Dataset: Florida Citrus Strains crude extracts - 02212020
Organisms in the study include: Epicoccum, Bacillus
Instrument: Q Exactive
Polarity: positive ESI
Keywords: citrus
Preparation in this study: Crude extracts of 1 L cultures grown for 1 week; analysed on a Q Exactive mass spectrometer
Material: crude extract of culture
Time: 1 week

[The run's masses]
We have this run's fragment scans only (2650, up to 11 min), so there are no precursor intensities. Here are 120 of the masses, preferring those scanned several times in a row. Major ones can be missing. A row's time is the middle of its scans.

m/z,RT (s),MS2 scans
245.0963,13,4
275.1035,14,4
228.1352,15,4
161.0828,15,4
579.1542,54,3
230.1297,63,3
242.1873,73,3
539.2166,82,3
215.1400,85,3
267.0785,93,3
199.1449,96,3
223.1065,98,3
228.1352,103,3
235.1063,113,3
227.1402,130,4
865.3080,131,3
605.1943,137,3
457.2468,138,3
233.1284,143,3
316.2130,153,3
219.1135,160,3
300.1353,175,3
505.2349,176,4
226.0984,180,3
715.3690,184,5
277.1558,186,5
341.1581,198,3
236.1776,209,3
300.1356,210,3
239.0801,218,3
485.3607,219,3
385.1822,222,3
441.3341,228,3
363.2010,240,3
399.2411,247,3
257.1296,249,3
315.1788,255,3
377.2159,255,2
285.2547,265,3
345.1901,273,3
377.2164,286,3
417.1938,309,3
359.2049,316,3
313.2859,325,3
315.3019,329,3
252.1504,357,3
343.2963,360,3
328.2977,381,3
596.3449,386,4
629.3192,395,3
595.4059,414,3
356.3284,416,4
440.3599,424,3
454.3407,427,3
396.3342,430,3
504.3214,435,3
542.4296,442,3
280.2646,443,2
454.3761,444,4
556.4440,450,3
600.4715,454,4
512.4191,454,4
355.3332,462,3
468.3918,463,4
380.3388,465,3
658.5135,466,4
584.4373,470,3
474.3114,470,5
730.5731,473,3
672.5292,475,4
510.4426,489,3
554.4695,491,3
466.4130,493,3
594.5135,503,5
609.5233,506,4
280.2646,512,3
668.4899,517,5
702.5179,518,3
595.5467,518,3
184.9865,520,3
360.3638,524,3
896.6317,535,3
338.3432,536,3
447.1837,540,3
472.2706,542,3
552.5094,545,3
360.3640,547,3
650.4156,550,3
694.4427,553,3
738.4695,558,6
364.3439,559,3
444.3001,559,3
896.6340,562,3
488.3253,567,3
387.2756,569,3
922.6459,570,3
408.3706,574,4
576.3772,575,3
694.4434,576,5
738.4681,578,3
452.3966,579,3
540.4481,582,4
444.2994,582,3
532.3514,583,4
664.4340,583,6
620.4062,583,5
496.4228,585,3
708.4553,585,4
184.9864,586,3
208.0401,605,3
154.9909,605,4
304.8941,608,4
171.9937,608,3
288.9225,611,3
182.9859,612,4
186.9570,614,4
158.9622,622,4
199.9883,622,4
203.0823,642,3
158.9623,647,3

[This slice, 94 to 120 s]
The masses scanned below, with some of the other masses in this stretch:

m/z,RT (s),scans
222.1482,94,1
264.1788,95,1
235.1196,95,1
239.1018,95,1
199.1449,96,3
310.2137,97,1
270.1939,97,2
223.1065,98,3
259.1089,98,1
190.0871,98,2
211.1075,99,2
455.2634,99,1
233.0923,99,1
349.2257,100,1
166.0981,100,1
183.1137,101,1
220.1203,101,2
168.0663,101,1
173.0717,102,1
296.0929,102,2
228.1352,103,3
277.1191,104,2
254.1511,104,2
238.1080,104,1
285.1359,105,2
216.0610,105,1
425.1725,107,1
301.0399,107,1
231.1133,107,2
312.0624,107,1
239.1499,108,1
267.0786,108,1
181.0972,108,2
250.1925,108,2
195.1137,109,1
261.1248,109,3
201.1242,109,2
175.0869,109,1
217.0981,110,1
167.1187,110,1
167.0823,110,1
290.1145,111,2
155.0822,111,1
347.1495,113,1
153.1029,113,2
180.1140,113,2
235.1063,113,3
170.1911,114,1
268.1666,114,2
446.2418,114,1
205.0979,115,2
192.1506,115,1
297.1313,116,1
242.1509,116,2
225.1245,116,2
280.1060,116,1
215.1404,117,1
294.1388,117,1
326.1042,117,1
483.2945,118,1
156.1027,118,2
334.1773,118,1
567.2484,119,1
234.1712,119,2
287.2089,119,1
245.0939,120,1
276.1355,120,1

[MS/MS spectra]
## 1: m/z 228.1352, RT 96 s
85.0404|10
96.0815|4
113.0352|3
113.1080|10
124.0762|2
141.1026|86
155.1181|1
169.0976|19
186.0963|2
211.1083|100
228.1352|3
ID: Composition C10H18N3O3+; not identified further. Likely class: Carboxylic acids and derivatives.

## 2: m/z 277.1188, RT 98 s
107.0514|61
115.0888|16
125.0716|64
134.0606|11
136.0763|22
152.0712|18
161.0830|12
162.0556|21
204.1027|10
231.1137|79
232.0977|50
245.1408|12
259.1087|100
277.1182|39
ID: Composition C14H17N2O4+; not identified further.

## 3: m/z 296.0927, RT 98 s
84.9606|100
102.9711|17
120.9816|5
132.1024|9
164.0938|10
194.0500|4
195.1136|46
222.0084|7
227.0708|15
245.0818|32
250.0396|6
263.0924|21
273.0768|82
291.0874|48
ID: Low-mass fragments fit 164.0938 C7H10N5+, 132.1024 C6H14NO2+. No confident formula. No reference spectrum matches.

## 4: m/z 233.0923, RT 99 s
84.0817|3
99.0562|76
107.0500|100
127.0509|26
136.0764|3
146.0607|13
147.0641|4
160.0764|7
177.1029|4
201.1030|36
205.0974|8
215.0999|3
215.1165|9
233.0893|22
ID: Composition C12H13N2O3+; not identified further.

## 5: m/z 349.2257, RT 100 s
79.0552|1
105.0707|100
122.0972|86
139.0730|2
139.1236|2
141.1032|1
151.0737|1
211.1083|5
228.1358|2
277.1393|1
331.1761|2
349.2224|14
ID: Ion formula probably C18H29N4O3+.

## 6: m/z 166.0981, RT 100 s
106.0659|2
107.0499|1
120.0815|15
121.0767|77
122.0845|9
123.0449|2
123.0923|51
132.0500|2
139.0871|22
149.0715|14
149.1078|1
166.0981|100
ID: C8H12N3O+; most likely C8H11N3O as [M+H]+. No structure assigned.

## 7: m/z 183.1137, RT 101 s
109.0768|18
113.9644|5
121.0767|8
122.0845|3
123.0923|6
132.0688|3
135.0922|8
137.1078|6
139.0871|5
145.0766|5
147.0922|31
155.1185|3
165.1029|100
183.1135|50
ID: Assigned ions: 165.1029 C9H13N2O+, 147.0922 C9H11N2+, 135.0922 C8H11N2+, 109.0768 C6H9N2+. Composition C9H15N2O2+; not identified further.

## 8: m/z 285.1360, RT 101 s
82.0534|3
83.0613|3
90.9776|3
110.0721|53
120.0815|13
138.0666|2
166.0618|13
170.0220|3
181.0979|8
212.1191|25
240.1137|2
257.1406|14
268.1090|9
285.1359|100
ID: Mass differences fit NH3 to 268.1090, CO to 257.1406. Peaks explained: 257.1406 C14H17N4O+, 212.1191 C13H14N3+, 110.0721 C5H8N3+. Likely CYCLO(-HIS-PHE), O=C1NC(Cc2cnc[nH]2)C(=O)NC1Cc1ccccc1 or a close isomer (C15H16N4O2, [M+H]+). Likely class: Carboxylic acids and derivatives.

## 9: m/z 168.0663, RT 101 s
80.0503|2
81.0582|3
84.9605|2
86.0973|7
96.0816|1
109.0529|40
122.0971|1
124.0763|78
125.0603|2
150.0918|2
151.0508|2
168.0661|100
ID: C8H10NO3+; most likely C8H9NO3 as [M+H]+. No structure assigned.

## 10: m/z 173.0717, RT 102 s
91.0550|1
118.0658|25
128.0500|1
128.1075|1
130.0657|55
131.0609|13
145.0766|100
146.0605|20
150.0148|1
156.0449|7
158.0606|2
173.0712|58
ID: Composition C10H9N2O+; not identified further.

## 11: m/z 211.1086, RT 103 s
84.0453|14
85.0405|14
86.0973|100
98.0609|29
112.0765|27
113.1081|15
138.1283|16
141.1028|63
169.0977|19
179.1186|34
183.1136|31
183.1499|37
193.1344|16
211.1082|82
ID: Fragment formulas: 183.1136 C9H15N2O2+, 141.1028 C7H13N2O+, 86.0973 C5H12N+. Composition C10H15N2O3+; not identified further. Likely class: Carboxylic acids and derivatives.

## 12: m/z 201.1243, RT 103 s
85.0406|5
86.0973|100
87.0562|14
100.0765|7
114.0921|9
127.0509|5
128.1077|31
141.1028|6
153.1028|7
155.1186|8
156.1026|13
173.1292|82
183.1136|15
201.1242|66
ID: Fragments: 183.1136 C9H15N2O2+, 173.1292 C8H17N2O2+, 128.1077 C7H14NO+, 86.0973 C5H12N+. Composition C9H17N2O3+; not identified further. Likely class: Carboxylic acids and derivatives.

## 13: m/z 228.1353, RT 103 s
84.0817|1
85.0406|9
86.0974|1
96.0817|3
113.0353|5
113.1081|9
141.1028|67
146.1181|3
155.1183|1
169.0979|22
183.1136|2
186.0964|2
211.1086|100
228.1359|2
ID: Assigned ions: 211.1086 C10H15N2O3+, 141.1028 C7H13N2O+. C10H18N3O3+; most likely C10H17N3O3 as [M+H]+. No structure assigned. Likely class: Carboxylic acids and derivatives.
Ranked candidates for C10H17N3O3 [M+H]+: Cordycedipeptide A, CCC(C)C1NC(=O)C(CC(N)=O)NC1=O 31% | CC(C)CC1NC(=O)C(CC(N)=O)NC1=O 20% | something else 49%

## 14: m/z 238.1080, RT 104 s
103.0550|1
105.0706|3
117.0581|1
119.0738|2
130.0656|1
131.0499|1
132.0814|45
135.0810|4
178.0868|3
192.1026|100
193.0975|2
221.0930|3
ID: Assigned product ions: 192.1026 C11H14NO2+, 135.0810 C9H11O+, 132.0814 C9H10N+. C12H16NO4+; most likely C12H15NO4 as [M+H]+. No structure assigned. Likely class: Carboxylic acids and derivatives.
Ranked candidates for C12H15NO4 [M+H]+: 2-(2-carboxyethylamino)-3-phenylpropanoic acid, O=C(O)CCNC(Cc1ccccc1)C(=O)O (in silico) 20% | 2-(2-phenylethylamino)butanedioic acid, O=C(O)CC(NCCc1ccccc1)C(=O)O 3% | something else 77%

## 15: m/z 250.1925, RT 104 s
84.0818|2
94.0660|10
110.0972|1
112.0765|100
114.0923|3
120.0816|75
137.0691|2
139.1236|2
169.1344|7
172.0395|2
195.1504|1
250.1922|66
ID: Composition C14H24N3O+; not identified further.

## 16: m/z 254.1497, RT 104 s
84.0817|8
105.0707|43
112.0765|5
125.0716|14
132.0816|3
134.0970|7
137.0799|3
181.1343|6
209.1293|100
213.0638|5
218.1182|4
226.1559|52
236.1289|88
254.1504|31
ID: Mass differences fit CO to 226.1559, CH3NO to 209.1293. Low-mass fragments fit 134.0970 C9H12N+, 125.0716 C6H9N2O+, 112.0765 C6H10NO+, 105.0707 C8H9+, 84.0817 C5H10N+. No confident formula. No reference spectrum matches.

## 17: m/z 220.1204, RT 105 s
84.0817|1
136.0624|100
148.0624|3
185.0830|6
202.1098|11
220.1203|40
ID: Assigned ions: 202.1098 C10H12N5+, 185.0830 C10H9N4+, 136.0624 C5H6N5+. Zeatin, C10H13N5O, [M+H]+, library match (level 2). SMILES CC(=CCNc1ncnc2nc[nH]c12)CO A positional isomer or stereoisomer could give the same spectrum. Belongs to Organoheterocyclic compounds > Imidazopyrimidines.

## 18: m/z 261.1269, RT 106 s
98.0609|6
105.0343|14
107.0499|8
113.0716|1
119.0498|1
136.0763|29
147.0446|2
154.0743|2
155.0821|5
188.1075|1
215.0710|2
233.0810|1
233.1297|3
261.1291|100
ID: Candidate ion formulas, none certain: C11H21N2O3S+ 0.50. If right, neutral C11H20N2O3S, [M+H]+. Assuming C11H21N2O3S+: fragments: 136.0763 C8H10NO+, 107.0499 C7H7O+, 105.0343 C7H5O+. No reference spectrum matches.

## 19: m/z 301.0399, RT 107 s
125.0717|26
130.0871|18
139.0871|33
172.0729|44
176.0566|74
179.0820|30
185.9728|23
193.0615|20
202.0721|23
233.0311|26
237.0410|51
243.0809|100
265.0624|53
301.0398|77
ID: Mass differences fit HCl to 265.0624. No confident formula. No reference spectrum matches.

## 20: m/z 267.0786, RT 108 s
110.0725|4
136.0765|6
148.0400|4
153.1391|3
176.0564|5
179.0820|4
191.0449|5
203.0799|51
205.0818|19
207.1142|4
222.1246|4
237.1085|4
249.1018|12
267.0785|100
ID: Low-mass fragments fit 136.0765 C8H10NO+. No confident formula. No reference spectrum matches.

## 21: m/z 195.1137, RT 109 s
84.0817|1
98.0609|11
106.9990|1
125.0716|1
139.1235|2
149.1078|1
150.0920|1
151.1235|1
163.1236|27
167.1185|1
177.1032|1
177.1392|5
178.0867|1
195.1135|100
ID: Assigned product ions: 167.1185 C9H15N2O+, 139.1235 C8H15N2+, 98.0609 C5H8NO+. Composition C10H15N2O2+; not identified further.

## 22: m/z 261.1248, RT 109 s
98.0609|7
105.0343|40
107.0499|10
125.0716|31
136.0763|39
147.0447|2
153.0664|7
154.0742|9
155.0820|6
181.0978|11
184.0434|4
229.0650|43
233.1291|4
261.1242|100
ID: Composition C14H17N2O3+; not identified further. Likely class: Carboxylic acids and derivatives.

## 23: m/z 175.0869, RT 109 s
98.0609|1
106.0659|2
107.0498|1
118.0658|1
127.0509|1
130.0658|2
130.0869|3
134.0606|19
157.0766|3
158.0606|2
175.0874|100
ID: Composition C10H11N2O+; not identified further.

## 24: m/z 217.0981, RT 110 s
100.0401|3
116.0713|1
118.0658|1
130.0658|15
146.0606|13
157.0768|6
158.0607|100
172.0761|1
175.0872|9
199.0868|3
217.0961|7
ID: Assigned ions: 175.0872 C10H11N2O+, 158.0607 C10H8NO+, 146.0606 C9H8NO+, 130.0658 C9H8N+. Composition C12H13N2O2+; not identified further.
Ranked candidates: Bacilsubteramide A, CC(=O)NCCC1(O)C(=O)Nc2ccccc21 as [M+H-H2O]+ 17% | CC(=O)NCC=C1C(=O)Nc2ccccc21 as [M+H]+ (in silico) 3% | something else 80%

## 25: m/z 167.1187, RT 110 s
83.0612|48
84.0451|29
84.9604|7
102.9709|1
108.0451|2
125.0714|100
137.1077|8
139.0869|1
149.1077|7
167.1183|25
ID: Composition C9H15N2O+; not identified further.

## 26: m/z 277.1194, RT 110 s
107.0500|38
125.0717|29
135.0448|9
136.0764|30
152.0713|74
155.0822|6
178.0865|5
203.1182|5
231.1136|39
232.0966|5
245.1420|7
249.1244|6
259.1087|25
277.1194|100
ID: Fragments: 231.1136 C13H15N2O2+, 152.0713 C8H10NO2+, 136.0764 C8H10NO+, 107.0500 C7H7O+. Composition C14H17N2O4+; not identified further.

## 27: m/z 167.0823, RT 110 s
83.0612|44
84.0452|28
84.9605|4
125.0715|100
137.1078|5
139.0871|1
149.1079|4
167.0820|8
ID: Assigned ions: 125.0715 C6H9N2O+, 84.0452 C4H6NO+, 83.0612 C4H7N2+. Composition C8H11N2O2+; not identified further.
Ranked candidates for C8H10N2O2 [M+H]+: N-(5-acetyl-1H-pyrrol-3-yl)acetamide, CC(=O)Nc1c[nH]c(C(C)=O)c1 8% | 1-(4-acetylpyrazin-1-yl)ethanone, CC(=O)N1C=CN(C(C)=O)C=C1 7% | something else 85%

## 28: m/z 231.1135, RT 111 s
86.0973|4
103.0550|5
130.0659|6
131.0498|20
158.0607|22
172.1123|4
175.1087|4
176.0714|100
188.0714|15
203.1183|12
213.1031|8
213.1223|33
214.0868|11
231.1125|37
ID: Mass differences fit NH3 to 214.0868, CO to 203.1183. Assigned ions: 188.0714 C11H10NO2+, 176.0714 C10H10NO2+, 158.0607 C10H8NO+, 131.0498 C9H7O+. Ion formula probably C13H15N2O2+.

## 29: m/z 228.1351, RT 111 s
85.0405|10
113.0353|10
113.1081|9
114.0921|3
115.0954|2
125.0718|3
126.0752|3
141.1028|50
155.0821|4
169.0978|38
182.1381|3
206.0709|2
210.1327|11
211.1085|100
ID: C10H18N3O3+; most likely C10H17N3O3 as [M+H]+. No structure assigned.
Ranked candidates for C10H17N3O3 [M+H]+: Cordycedipeptide A, CCC(C)C1NC(=O)C(CC(N)=O)NC1=O 30% | CC(C)CC1NC(=O)C(CC(N)=O)NC1=O 20% | something else 50%

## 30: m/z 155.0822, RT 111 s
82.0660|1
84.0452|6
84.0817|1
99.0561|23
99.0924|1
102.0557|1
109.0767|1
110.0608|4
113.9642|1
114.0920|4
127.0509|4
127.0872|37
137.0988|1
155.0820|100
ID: Composition C7H11N2O2+; not identified further. Possibly formed in the source.

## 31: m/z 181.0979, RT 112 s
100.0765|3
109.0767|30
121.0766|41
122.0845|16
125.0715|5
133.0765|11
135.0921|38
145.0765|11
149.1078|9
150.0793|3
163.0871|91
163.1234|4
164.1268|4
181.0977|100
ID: Composition C9H13N2O2+; not identified further. Possibly formed in the source.

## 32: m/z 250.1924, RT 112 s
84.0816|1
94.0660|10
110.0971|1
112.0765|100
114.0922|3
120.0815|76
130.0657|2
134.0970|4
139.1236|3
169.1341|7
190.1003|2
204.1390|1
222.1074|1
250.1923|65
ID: Composition C14H24N3O+; not identified further.

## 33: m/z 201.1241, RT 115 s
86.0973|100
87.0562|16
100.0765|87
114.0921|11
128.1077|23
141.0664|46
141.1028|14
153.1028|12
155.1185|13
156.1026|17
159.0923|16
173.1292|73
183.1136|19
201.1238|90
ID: Composition C9H17N2O3+; not identified further. Likely class: Carboxylic acids and derivatives.

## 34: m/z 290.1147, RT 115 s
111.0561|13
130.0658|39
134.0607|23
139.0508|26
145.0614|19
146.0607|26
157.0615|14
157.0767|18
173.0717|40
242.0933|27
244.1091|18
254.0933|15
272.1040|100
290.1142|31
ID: Mass differences fit H2O to 272.1040, 2 H2O to 254.0933, CH2O2 to 244.1091. Peaks explained: 272.1040 C14H14N3O3+, 242.0933 C13H12N3O2+, 173.0717 C10H9N2O+, 146.0607 C9H8NO+, 139.0508 C6H7N2O2+, 130.0658 C9H8N+. [M+H]+ of C14H15N3O4; a weak lead is O=C1NC(CO)C(=O)N2C1CC1(O)c3ccccc3NC21 or something close to it. Likely class: Indoles and derivatives.
Ranked candidates for C14H15N3O4 [M+H]+: O=C1NC(CO)C(=O)N2C1CC1(O)c3ccccc3NC21 38% | something else 62%

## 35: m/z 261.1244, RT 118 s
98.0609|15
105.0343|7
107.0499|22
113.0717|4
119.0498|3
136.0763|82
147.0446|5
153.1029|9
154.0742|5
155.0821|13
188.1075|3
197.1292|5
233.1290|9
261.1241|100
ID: Characteristic ions: 136.0763 tyrosine immonium, 107.0499 hydroxybenzyl. Level 3: C14H16N2O3 | [M+H]+ | cyclo(tyrosyl-prolyl) or isomer | O=C1NC(Cc2ccc(O)cc2)C(=O)N2CCCC12. Compound class: Carboxylic acids and derivatives.

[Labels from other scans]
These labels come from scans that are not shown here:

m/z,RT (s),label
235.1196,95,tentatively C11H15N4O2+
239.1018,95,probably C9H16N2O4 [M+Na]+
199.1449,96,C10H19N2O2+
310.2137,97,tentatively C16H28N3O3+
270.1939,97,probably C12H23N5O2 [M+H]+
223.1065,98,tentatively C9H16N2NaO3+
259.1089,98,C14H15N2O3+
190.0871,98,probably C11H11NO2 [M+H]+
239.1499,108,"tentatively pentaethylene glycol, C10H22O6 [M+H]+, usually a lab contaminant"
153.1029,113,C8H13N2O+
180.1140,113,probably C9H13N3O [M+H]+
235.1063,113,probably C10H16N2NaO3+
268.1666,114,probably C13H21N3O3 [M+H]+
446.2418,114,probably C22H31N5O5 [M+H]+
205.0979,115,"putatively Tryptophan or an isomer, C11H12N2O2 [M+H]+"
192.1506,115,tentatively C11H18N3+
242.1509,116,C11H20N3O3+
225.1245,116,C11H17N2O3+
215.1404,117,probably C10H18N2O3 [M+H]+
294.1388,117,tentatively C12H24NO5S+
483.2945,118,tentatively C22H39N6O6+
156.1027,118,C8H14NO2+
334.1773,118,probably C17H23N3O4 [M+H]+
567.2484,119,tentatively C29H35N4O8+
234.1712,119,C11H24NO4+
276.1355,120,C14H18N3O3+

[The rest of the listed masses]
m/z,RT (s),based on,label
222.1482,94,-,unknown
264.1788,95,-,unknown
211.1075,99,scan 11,C10H15N2O3+
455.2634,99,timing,probably [2M+H]+ of the molecule that gives 228.1352 (C10H17N3O3)
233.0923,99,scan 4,C12H13N2O3+
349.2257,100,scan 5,tentatively C18H29N4O3+
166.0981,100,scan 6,probably C8H11N3O [M+H]+
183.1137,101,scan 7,C9H15N2O2+
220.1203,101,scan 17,"putatively Zeatin, C10H13N5O [M+H]+"
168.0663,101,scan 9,probably C8H9NO3 [M+H]+
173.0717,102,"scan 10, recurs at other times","C10H9N2O+ (perhaps background, or a peak's tail)"
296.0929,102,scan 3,unknown
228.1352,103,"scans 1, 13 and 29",probably C10H17N3O3 [M+H]+
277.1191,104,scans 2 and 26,C14H17N2O4+
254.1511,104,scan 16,unknown
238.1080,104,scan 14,probably C12H15NO4 [M+H]+
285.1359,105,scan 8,"likely CYCLO(-HIS-PHE) or an isomer, C15H16N4O2 [M+H]+"
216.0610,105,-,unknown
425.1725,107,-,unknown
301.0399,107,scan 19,unknown
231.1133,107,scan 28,tentatively C13H15N2O2+
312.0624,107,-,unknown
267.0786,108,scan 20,unknown
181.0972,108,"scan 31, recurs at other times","C9H13N2O2+ (perhaps background, or a peak's tail)"
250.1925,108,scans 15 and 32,C14H24N3O+
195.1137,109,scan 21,probably C10H15N2O2+
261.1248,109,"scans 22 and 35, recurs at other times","tentatively cyclo(tyrosyl-prolyl) or an isomer, C14H16N2O3 [M+H]+ (perhaps background, or a peak's tail)"
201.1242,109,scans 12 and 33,C9H17N2O3+
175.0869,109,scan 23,C10H11N2O+
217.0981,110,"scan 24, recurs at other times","C12H13N2O2+ (perhaps background, or a peak's tail)"
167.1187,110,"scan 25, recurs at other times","C9H15N2O+ (perhaps background, or a peak's tail)"
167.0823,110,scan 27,C8H11N2O2+
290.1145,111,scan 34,"tentatively O=C1NC(CO)C(=O)N2C1CC1(O)c3ccccc3NC21 or an isomer, C14H15N3O4 [M+H]+"
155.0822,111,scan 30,C7H11N2O2+
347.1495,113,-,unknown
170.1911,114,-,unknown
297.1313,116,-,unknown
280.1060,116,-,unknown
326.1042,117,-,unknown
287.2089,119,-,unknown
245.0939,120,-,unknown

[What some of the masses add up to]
- At 103 s, 2 masses probably come from one molecule, C10H17N3O3: 228.1352 [M+H]+ and 455.2634 [2M+H]+.